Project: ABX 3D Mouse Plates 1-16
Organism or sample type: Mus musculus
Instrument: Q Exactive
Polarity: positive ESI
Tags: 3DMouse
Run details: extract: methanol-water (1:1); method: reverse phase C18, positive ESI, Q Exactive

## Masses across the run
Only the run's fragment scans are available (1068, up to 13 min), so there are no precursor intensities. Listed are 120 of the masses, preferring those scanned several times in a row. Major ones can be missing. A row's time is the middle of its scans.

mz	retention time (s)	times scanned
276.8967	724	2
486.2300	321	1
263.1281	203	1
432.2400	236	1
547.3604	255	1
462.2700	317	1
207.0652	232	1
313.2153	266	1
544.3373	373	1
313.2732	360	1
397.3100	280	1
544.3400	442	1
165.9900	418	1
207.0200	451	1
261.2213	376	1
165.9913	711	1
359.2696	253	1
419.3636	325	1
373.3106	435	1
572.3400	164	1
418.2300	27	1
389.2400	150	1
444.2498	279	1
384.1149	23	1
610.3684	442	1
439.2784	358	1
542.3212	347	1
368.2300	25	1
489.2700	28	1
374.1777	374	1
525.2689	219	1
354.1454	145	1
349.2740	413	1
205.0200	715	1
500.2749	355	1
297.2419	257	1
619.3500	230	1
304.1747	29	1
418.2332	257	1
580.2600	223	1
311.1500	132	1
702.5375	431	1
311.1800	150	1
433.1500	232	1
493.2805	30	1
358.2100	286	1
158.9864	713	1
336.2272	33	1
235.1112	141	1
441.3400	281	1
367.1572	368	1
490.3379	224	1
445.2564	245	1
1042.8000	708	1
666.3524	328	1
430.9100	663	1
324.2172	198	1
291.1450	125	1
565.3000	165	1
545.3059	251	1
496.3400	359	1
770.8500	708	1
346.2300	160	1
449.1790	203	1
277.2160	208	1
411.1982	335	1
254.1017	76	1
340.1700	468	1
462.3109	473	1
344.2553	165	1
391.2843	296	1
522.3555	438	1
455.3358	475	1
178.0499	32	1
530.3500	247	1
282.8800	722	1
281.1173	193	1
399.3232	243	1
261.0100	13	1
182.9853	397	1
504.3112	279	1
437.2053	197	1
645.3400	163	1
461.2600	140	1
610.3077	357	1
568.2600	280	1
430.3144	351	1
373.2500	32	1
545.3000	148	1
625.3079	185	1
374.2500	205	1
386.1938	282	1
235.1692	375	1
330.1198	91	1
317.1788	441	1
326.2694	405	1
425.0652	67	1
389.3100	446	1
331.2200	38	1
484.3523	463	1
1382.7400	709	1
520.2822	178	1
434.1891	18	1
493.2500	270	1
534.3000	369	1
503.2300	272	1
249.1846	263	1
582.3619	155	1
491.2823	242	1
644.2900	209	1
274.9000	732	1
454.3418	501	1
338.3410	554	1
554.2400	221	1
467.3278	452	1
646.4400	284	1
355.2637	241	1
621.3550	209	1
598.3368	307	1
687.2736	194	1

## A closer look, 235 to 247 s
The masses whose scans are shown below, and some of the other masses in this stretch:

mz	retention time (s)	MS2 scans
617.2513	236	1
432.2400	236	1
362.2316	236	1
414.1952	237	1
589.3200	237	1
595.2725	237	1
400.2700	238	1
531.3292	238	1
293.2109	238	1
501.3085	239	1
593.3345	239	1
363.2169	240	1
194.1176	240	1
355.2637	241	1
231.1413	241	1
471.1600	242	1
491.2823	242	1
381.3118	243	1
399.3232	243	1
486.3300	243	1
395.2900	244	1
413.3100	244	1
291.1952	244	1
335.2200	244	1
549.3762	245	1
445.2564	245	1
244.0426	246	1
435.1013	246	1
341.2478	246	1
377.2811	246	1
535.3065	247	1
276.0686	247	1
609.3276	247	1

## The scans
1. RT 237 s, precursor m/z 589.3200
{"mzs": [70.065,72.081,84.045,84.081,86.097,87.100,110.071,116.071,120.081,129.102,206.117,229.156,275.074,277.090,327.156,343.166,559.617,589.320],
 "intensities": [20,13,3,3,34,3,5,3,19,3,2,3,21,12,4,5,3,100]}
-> Small ions: 129.102 C6H13N2O+, 120.081 C8H10N+, 116.071 C5H10NO2+, 110.071 C5H8N3+, 86.097 C5H12N+, 84.081 C5H10N+, 84.045 C4H6NO+, 72.081 C4H10N+, 70.065 C4H8N+. Often a marker: 120.081 (phenylalanine immonium), 110.071 (histidine immonium), 86.097 (leucine or isoleucine immonium); isomers are possible. Formula: undetermined. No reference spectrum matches.

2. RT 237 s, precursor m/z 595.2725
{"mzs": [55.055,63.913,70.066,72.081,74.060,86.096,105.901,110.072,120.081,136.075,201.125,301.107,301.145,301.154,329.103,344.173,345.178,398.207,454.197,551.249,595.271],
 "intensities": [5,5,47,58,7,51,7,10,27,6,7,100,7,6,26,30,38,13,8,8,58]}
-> Small ions: 120.081 C8H10N+, 110.072 C5H8N3+, 86.096 C5H12N+, 74.060 C3H8NO+, 72.081 C4H10N+, 70.066 C4H8N+, 55.055 C4H7+. Often a marker: 120.081 (phenylalanine immonium), 86.096 (leucine or isoleucine immonium), 70.066 (proline immonium); isomers are possible. Formula: undetermined. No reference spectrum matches.

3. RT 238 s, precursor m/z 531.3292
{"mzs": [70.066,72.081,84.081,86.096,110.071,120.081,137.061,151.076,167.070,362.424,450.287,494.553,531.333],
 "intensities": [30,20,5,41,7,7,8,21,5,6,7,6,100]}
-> Small ions: 137.061 C8H9O2+, 120.081 C8H10N+, 110.071 C5H8N3+, 86.096 C5H12N+, 84.081 C5H10N+, 72.081 C4H10N+, 70.066 C4H8N+. Often a marker: 120.081 (phenylalanine immonium), 110.071 (histidine immonium), 86.096 (leucine or isoleucine immonium); isomers are possible. Candidate ion formulas, none certain: C27H43N6O5+, score 0.12. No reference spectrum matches.

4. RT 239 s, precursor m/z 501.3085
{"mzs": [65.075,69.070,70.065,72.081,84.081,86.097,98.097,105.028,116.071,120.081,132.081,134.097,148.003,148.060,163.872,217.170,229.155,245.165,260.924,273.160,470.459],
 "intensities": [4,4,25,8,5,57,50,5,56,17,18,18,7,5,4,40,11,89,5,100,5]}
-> Small ions: 134.097 C9H12N+, 132.081 C9H10N+, 120.081 C8H10N+, 116.071 C5H10NO2+, 98.097 C6H12N+, 86.097 C5H12N+, 84.081 C5H10N+, 72.081 C4H10N+, 70.065 C4H8N+. Often a marker: 120.081 (phenylalanine immonium), 86.097 (leucine or isoleucine immonium), 70.065 (proline immonium); isomers are possible. Formula: undetermined. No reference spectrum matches.

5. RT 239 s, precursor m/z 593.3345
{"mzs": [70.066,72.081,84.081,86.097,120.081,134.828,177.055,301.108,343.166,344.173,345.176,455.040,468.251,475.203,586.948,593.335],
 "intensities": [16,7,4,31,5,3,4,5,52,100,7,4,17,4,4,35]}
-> Ion C33H45N4O6+, likely [M+H]+ of C33H44N4O6; structure open. Class: Tetrapyrroles and derivatives.
Candidates for C33H44N4O6 [M+H]+, with the chance of each:
- CCC1=C(C)C(Cc2[nH]c(C=C3N=C(CC4NC(=O)C(C)C4CC)C(C)=C3CCC(=O)O)c(CCC(=O)O)c2C)NC1=O (in silico) 16%
- not listed 84%
Peak assignments:
- 70.066 C4H8N+
- 72.081 C4H10N+
- 84.081 C5H10N+
- 86.097 C5H12N+
- 120.081 C8H10N+
- 177.055 C10H9O3+
- 343.166 C19H23N2O4+
- 344.173 C19H24N2O4+•
- 468.251 C26H34N3O5+
- 593.335 C33H45N4O6+ (precursor)

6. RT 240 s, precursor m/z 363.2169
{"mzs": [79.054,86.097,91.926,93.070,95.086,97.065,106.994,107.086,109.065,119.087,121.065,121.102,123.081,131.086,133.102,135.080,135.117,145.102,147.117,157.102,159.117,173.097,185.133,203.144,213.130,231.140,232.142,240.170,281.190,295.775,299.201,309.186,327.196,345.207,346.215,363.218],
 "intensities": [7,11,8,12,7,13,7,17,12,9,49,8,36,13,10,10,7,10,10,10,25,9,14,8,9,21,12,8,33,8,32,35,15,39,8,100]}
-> Formula only (level 4): ion C21H31O5+; adduct uncertain.
Peak assignments:
- 79.054 C6H7+
- 93.070 C7H9+
- 95.086 C7H11+
- 97.065 C6H9O+
- 107.086 C8H11+
- 109.065 C7H9O+
- 119.087 C9H11+
- 121.065 C8H9O+
- 121.102 C9H13+
- 123.081 C8H11O+
- 131.086 C10H11+
- 133.102 C10H13+
- 135.080 C9H11O+
- 135.117 C10H15+
- 145.102 C11H13+
- 147.117 C11H15+
- 157.102 C12H13+
- 159.117 C12H15+
- 173.097 C12H13O+
- 185.133 C14H17+
- 203.144 C14H19O+
- 281.190 C20H25O+
- 299.201 C20H27O2+ loss of CH2O2 + H2O
- 309.186 C21H25O2+ loss of 3 H2O
- 327.196 C21H27O3+ loss of 2 H2O
- 345.207 C21H29O4+ loss of H2O
- 346.215 C21H30O4+•
- 363.218 C21H31O5+ (precursor)

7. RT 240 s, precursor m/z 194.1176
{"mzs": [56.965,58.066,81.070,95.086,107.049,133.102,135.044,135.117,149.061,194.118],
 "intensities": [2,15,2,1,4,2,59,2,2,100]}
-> Tentatively (4-carboxyphenyl)methyl-trimethylazanium, C[N+](C)(C)Cc1ccc(C(=O)O)cc1 (C11H16NO2, [M]+).
Candidates for C11H16NO2 [M]+, with the chance of each:
- (4-carboxyphenyl)methyl-trimethylazanium, C[N+](C)(C)Cc1ccc(C(=O)O)cc1 57%
- (3-carboxyphenyl)methyl-trimethylazanium, C[N+](C)(C)Cc1cccc(C(=O)O)c1 6%
- not listed 37%
Peak assignments:
- 58.066 C3H8N+
- 107.049 C7H7O+ loss of C4H9NO
- 135.044 C8H7O2+ loss of C3H9N
- 194.118 C11H16NO2+ (precursor)

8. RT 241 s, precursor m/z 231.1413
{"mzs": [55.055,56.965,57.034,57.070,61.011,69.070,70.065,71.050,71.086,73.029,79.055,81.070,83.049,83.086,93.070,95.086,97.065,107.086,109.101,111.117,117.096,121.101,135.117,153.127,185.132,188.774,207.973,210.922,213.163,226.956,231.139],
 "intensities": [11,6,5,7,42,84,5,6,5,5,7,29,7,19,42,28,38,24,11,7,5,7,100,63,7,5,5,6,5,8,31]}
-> Composition C12H23O2S+; not identified further.
Peak assignments:
- 55.055 C4H7+
- 57.034 C3H5O+
- 57.070 C4H9+
- 61.011 C2H5S+
- 69.070 C5H9+
- 71.050 C4H7O+
- 71.086 C5H11+
- 73.029 C3H5O2+
- 79.055 C6H7+
- 81.070 C6H9+
- 83.049 C5H7O+
- 83.086 C6H11+
- 93.070 C7H9+
- 95.086 C7H11+
- 97.065 C6H9O+
- 107.086 C8H11+
- 109.101 C8H13+
- 111.117 C8H15+
- 121.101 C9H13+
- 135.117 C10H15+
- 153.127 C10H17O+ loss of C2H6OS

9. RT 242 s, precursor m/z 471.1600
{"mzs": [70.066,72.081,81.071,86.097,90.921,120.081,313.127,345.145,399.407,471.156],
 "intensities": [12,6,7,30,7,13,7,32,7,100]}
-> Small ions: 120.081 C8H10N+, 86.097 C5H12N+, 81.071 C6H9+, 72.081 C4H10N+, 70.066 C4H8N+. Often a marker: 120.081 (phenylalanine immonium), 86.097 (leucine or isoleucine immonium), 70.066 (proline immonium); isomers are possible. Formula: undetermined. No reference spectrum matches.

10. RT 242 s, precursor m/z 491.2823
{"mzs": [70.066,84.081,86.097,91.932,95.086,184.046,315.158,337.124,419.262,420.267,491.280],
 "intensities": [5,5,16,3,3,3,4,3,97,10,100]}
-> Small ions: 86.097 C5H12N+. Often a marker: 86.097 (leucine or isoleucine immonium); isomers are possible. Formula: undetermined. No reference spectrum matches.

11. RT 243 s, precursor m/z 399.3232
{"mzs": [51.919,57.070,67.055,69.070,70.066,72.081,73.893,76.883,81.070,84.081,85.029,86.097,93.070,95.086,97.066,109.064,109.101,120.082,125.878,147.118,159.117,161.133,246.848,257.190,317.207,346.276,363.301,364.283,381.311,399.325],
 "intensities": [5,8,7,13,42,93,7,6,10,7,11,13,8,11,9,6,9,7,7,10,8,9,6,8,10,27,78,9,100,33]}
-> Ion C22H43N2O4+, likely [M+H]+ of C22H42N2O4; structure open.
Peak assignments:
- 57.070 C4H9+
- 67.055 C5H7+
- 69.070 C5H9+
- 70.066 C4H8N+
- 72.081 C4H10N+
- 81.070 C6H9+
- 84.081 C5H10N+
- 85.029 C4H5O2+
- 86.097 C5H12N+
- 93.070 C7H9+
- 95.086 C7H11+
- 97.066 C6H9O+
- 109.064 C7H9O+
- 109.101 C8H13+
- 120.082 C8H10N+
- 147.118 C11H15+
- 159.117 C12H15+
- 161.133 C12H17+
- 346.276 C22H36NO2+ loss of 2 H2O + NH3
- 363.301 C22H39N2O2+ loss of 2 H2O
- 381.311 C22H41N2O3+ loss of H2O
- 399.325 C22H43N2O4+ (precursor)

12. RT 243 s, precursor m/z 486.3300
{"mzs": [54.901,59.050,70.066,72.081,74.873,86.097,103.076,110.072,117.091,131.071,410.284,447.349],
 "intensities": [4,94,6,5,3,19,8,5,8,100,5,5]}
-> Small ions: 131.071 C6H11O3+, 110.072 C5H8N3+, 103.076 C5H11O2+, 86.097 C5H12N+, 72.081 C4H10N+, 70.066 C4H8N+, 59.050 C3H7O+. Often a marker: 86.097 (leucine or isoleucine immonium); isomers are possible. Candidate ion formulas, none certain: C26H45N3NaO4+, score 0.14. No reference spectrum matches.

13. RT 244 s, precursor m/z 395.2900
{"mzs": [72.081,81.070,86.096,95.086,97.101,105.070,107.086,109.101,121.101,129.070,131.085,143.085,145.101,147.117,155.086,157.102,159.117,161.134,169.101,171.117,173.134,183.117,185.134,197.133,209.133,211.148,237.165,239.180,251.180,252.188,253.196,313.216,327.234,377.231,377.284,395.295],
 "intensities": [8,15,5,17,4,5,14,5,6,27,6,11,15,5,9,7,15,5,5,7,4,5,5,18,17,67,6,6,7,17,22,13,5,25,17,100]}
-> Small ions: 173.134 C13H17+, 171.117 C13H15+, 169.101 C13H13+, 161.134 C12H17+, 159.117 C12H15+, 157.102 C12H13+, 155.086 C12H11+, 147.117 C11H15+, 145.101 C11H13+, 143.085 C11H11+, 131.085 C10H11+, 129.070 C10H9+, 121.101 C9H13+, 109.101 C8H13+, 107.086 C8H11+, 105.070 C8H9+, 97.101 C7H13+, 95.086 C7H11+, 86.096 C5H12N+, 81.070 C6H9+, 72.081 C4H10N+. Formula: undetermined. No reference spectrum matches.

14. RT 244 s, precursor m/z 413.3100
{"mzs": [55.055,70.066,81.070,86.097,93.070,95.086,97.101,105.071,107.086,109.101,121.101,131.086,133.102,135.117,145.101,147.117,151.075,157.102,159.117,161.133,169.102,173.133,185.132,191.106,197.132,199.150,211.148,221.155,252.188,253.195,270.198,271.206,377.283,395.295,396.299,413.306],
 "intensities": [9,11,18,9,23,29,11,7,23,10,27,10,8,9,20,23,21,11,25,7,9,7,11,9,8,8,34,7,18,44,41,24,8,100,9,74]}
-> Small ions: 173.133 C13H17+, 169.102 C13H13+, 161.133 C12H17+, 159.117 C12H15+, 157.102 C12H13+, 147.117 C11H15+, 145.101 C11H13+, 135.117 C10H15+, 133.102 C10H13+, 131.086 C10H11+, 121.101 C9H13+, 109.101 C8H13+, 107.086 C8H11+, 105.071 C8H9+, 97.101 C7H13+, 95.086 C7H11+, 93.070 C7H9+, 86.097 C5H12N+, 81.070 C6H9+, 70.066 C4H8N+, 55.055 C4H7+. Formula: undetermined. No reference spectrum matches.

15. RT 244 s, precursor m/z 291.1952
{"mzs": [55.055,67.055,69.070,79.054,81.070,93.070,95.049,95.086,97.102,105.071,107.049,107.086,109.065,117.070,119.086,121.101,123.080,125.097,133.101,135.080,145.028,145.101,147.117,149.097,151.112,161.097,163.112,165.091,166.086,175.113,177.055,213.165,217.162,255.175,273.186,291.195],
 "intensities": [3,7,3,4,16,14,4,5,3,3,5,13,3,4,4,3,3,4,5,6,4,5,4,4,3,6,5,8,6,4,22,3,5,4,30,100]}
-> Composition C18H27O3+; not identified further.
Peak assignments:
- 55.055 C4H7+
- 67.055 C5H7+
- 69.070 C5H9+
- 79.054 C6H7+
- 81.070 C6H9+
- 93.070 C7H9+
- 95.049 C6H7O+
- 95.086 C7H11+
- 97.102 C7H13+
- 105.071 C8H9+
- 107.049 C7H7O+
- 107.086 C8H11+
- 109.065 C7H9O+
- 117.070 C9H9+
- 119.086 C9H11+
- 121.101 C9H13+
- 123.080 C8H11O+
- 125.097 C8H13O+
- 133.101 C10H13+
- 135.080 C9H11O+
- 145.028 C9H5O2+
- 145.101 C11H13+
- 147.117 C11H15+
- 149.097 C10H13O+
- 151.112 C10H15O+
- 161.097 C11H13O+
- 163.112 C11H15O+
- 165.091 C10H13O2+
- 175.113 C12H15O+
- 177.055 C10H9O3+
- 255.175 C18H23O+ loss of 2 H2O
- 273.186 C18H25O2+ loss of H2O
- 291.195 C18H27O3+ (precursor)

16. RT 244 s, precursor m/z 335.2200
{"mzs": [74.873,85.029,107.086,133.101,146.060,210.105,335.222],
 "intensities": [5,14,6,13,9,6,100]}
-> Ion formula probably C20H31O4+. A better scan would help confirm this.
Candidates for C20H32O5 [M+H-H2O]+, with the chance of each:
- PGI2, CCCCCC(O)C=CC1C(O)CC2OC(=CCCCC(=O)O)CC21 15%
- CCCCCC(O)C=CC1C(O)CC2OC(=CCCC(=O)O)CCC21 3%
- not listed 82%
Peak assignments:
- 85.029 C4H5O2+
- 107.086 C8H11+
- 133.101 C10H13+
- 335.222 C20H31O4+ (precursor)

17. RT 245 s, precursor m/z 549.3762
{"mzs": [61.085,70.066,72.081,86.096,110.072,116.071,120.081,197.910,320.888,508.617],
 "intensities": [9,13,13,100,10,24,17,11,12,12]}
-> Small ions: 120.081 C8H10N+, 116.071 C5H10NO2+, 110.072 C5H8N3+, 86.096 C5H12N+, 72.081 C4H10N+, 70.066 C4H8N+. Often a marker: 120.081 (phenylalanine immonium), 86.096 (leucine or isoleucine immonium); isomers are possible. Formula: undetermined. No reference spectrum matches.

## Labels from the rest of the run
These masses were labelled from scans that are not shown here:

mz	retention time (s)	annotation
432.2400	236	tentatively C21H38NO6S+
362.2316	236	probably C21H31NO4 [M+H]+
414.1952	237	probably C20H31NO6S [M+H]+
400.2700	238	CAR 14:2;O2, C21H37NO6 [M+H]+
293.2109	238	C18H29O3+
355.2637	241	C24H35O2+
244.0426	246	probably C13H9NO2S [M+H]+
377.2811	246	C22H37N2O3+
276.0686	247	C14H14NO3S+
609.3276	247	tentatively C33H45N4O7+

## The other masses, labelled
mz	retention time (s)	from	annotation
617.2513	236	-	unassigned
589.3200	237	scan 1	unassigned
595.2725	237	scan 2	unassigned
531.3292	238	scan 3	unassigned
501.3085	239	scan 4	unassigned
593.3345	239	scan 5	probably C33H44N4O6 [M+H]+
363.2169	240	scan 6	C21H31O5+
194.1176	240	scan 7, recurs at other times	tentatively (4-carboxyphenyl)methyl-trimethylazanium, C11H16NO2 [M]+, usually a lab contaminant (perhaps background, or a peak's tail)
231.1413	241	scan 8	C12H23O2S+
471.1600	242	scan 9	unassigned
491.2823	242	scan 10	unassigned
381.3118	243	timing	probably [M+H-H2O]+ of the molecule that gives 399.3232 (C22H42N2O4)
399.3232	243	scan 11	probably C22H42N2O4 [M+H]+
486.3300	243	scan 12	unassigned
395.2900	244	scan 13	unassigned
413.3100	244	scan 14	unassigned
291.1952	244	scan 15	C18H27O3+
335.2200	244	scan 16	tentatively C20H31O4+
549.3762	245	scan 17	unassigned
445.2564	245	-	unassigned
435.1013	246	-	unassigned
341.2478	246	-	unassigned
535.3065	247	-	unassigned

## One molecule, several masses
- At 243 s, 2 masses probably come from one molecule, C22H42N2O4: 399.3232 [M+H]+ and 381.3118 [M+H-H2O]+.